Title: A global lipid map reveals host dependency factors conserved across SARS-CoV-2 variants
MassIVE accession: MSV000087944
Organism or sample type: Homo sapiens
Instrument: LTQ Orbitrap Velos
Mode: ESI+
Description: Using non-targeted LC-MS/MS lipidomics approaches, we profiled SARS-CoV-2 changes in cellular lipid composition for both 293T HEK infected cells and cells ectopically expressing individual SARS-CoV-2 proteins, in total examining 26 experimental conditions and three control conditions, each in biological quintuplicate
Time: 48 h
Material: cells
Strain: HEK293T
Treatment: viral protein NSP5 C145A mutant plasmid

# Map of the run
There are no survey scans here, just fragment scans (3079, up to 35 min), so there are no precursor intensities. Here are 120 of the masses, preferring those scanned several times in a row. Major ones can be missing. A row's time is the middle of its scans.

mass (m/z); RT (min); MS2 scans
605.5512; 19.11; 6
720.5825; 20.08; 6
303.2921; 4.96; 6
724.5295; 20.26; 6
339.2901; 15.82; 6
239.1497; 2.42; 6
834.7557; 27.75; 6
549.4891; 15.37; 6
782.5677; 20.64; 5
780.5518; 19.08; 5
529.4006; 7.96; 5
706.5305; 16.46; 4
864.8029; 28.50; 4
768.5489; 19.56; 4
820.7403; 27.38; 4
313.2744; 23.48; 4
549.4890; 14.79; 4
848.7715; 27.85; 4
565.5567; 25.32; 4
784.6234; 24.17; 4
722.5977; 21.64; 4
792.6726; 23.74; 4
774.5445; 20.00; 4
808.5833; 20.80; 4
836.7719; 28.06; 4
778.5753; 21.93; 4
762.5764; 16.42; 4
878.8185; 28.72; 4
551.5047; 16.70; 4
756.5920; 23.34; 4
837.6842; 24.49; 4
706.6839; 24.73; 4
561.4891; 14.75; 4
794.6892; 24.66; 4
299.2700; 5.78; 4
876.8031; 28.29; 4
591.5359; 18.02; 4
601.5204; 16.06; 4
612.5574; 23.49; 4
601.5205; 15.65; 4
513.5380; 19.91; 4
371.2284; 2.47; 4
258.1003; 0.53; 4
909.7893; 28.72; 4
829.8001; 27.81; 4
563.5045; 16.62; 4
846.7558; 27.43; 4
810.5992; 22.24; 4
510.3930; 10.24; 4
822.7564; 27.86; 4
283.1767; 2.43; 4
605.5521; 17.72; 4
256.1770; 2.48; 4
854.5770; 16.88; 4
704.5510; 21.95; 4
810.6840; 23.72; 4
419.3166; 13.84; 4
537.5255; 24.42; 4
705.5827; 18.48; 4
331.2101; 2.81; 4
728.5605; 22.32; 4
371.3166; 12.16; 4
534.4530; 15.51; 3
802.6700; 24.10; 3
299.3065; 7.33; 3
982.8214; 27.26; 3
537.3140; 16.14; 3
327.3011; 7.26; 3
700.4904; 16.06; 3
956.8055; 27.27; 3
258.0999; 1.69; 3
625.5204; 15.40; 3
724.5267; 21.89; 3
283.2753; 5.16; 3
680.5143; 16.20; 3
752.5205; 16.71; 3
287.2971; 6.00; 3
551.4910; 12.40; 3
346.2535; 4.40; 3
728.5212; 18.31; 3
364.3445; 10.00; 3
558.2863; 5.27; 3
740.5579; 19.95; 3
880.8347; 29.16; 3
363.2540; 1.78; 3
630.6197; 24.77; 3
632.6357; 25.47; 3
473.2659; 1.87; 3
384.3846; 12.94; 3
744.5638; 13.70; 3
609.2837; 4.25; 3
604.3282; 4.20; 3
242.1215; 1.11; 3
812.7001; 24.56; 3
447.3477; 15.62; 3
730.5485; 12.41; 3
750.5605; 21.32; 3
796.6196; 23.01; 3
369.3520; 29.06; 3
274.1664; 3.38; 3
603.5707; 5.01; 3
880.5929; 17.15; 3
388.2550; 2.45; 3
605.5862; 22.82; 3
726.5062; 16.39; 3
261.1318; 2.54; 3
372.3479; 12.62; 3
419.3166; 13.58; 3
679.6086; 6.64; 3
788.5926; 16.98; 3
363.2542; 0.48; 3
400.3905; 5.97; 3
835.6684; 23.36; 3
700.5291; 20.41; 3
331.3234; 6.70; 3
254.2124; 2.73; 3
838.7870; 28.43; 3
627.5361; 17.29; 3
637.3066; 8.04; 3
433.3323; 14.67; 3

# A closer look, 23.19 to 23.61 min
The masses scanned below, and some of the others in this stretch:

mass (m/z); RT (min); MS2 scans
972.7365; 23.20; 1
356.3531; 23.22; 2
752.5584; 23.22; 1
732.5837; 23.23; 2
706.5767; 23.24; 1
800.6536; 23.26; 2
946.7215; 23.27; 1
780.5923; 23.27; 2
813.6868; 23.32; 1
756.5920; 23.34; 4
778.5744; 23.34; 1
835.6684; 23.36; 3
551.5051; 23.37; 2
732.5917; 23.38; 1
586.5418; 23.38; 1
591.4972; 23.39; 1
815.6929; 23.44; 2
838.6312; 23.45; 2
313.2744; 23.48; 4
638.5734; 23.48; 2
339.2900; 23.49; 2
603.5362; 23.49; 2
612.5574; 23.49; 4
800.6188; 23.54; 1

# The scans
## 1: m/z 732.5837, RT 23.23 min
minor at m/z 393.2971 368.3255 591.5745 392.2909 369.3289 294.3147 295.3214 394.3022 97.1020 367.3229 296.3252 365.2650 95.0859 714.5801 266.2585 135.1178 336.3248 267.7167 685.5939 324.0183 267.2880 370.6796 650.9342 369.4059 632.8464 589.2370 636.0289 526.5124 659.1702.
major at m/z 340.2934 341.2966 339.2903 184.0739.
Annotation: Ion formula probably C41H81NO7P+. (p = 0.89) Class: Glycerophospholipids. What was isolated is the M+2 isotope of that ion.

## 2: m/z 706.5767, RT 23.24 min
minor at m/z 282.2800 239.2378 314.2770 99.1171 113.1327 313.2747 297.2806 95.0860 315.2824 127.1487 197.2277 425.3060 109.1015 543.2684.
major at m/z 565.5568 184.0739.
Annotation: The ion is C39H81NO7P+. (p = 1.00). Class: Glycerophospholipids.
Peak formulas, by exact mass: 565.5568 = C37H73O3+ | 313.2747 = C19H37O3+ | 297.2806 = C19H37O2+ | 282.2800 = C18H36NO+ | 239.2378 = C16H31O+ | 184.0739 = C5H15NO4P+ | 113.1327 = C8H17+ | 99.1171 = C7H15+

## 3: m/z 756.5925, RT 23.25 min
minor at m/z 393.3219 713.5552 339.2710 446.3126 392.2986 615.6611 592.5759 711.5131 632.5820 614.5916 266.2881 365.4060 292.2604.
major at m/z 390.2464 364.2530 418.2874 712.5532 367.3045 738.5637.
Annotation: The ion is C43H83NO7P+. A better scan would help confirm this.

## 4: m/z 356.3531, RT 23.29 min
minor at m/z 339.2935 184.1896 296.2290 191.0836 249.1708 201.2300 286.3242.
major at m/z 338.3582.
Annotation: The ion is C22H46NO2+. Much of the strong signal is not assigned to this ion.

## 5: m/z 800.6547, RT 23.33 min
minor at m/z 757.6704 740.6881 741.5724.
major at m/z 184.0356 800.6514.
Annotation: Ion formula probably C46H91NO7P+. A better scan would help confirm this.

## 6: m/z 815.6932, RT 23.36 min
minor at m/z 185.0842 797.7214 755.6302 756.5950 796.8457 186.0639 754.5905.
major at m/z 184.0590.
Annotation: Ion formula probably C47H94N2O6P+. What was isolated is the M+2 isotope of that ion.

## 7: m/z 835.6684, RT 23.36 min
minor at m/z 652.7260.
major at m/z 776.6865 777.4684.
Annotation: Ion formula probably C47H93N2NaO6P+. A better scan would help confirm this.

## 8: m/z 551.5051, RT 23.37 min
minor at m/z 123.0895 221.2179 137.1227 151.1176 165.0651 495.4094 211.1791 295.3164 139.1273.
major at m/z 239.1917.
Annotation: The ion is C35H67O4+. A better scan would help confirm this. Much of the strong signal is not assigned to this ion.

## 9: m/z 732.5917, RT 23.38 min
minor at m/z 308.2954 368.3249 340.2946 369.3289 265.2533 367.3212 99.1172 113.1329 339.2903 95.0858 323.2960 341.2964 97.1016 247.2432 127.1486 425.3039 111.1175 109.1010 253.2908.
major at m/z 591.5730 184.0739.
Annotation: The ion is C41H83NO7P+. (p = 1.00). Class: Glycerophospholipids.
Peak formulas, by exact mass: 591.5730 = C39H75O3+ | 367.3212 = C23H43O3+ | 339.2903 = C21H39O3+ | 308.2954 = C20H38NO+ | 265.2533 = C18H33O+ | 184.0739 = C5H15NO4P+ | 113.1329 = C8H17+ | 99.1172 = C7H15+ | 95.0858 = C7H11+

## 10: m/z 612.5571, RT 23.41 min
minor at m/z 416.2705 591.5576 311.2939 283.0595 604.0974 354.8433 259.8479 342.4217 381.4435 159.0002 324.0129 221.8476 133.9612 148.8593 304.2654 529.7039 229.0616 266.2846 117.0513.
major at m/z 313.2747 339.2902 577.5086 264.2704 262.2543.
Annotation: The ion is C37H74NO5+.

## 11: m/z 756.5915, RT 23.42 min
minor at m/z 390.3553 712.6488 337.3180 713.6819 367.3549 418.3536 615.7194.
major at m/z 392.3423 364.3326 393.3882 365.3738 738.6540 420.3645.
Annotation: Ion formula probably C43H83NO7P+. A better scan would help confirm this.

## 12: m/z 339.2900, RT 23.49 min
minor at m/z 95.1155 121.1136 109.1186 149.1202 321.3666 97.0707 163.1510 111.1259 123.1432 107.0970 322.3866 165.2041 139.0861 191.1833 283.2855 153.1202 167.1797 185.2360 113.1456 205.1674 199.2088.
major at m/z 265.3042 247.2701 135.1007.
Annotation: The ion is C21H39O3+. A better scan would help confirm this. Much of the strong signal is not assigned to this ion.

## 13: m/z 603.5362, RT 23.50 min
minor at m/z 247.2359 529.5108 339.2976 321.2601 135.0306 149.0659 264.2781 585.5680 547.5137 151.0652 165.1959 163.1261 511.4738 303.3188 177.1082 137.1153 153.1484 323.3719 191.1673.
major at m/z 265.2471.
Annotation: Ion formula probably C39H71O4+. Much of the strong signal is not assigned to this ion.

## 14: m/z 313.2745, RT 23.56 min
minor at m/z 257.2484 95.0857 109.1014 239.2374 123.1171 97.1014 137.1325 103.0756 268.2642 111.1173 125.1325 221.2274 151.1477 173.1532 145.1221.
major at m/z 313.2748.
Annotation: The ion is C19H37O3+. (p = 1.00). Class: Glycerolipids. May be an in-source fragment.
Peak formulas, by exact mass: 313.2748 = precursor | 257.2484 = C16H33O2+ (loss of C3H4O) | 239.2374 = C16H31O+ (loss of C3H6O2) | 221.2274 = C16H29+ (loss of C3H8O3) | 173.1532 = C10H21O2+ | 151.1477 = C11H19+ | 145.1221 = C8H17O2+ | 137.1325 = C10H17+ | 125.1325 = C9H17+ | 123.1171 = C9H15+ | 111.1173 = C8H15+ | 109.1014 = C8H13+ | 103.0756 = C5H11O2+ | 97.1014 = C7H13+ | 95.0857 = C7H11+

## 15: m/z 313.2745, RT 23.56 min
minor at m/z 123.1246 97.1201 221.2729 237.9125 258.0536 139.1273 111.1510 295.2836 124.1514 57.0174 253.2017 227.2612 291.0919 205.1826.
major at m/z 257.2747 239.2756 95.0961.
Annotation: The ion is C19H37O3+. A better scan would help confirm this. Much of the strong signal is not assigned to this ion.

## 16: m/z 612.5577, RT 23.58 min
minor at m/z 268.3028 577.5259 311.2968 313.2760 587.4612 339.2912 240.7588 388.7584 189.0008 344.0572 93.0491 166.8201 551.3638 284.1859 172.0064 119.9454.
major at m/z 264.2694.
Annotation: The ion is C37H74NO5+. (p = 1.00). Class: Glycerolipids.
Peak formulas, by exact mass: 339.2912 = C21H39O3+ | 313.2760 = C22H35N+• | 284.1859 = C15H26NO4+ | 264.2694 = C18H34N+

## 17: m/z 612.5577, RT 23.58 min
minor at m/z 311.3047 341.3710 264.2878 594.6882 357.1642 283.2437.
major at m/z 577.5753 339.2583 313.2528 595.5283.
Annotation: Ion formula probably C37H74NO5+. Much of the strong signal is not assigned to this ion.

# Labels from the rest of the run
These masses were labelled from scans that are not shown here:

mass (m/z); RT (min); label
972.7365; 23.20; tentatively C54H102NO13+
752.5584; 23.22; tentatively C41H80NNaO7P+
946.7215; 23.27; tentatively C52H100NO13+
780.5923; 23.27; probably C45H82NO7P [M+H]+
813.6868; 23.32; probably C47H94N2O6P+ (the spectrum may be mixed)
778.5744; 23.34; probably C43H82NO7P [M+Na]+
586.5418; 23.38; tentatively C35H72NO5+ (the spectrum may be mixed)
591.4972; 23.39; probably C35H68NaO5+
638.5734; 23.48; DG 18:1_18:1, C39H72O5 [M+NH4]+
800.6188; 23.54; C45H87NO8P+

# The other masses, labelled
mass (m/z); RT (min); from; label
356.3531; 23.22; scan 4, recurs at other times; probably C22H46NO2+ (the spectrum may be mixed) (perhaps background, or a peak's tail)
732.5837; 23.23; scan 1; perhaps an isotope peak of C41H81NO7P+
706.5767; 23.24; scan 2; C39H81NO7P+
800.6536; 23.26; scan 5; tentatively C46H91NO7P+
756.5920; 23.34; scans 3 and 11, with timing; probably [M+H]+ of the molecule that gives 778.5744 (C43H82NO7P)
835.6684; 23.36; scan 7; tentatively C47H93N2NaO6P+
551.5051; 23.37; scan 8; probably C35H67O4+ (the spectrum may be mixed)
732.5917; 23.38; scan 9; C41H83NO7P+
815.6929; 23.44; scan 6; perhaps an isotope peak of C47H94N2O6P+
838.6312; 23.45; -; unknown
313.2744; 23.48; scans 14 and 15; C19H37O3+
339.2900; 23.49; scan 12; probably C21H39O3+ (the spectrum may be mixed)
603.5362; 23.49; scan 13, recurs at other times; tentatively C39H71O4+ (the spectrum may be mixed) (perhaps background, or a peak's tail)
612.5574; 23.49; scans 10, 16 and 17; probably C37H74NO5+

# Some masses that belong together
- At 23.34 min, 2 masses probably come from one molecule, C43H82NO7P: 778.5744 [M+Na]+ and 756.5920 [M+H]+.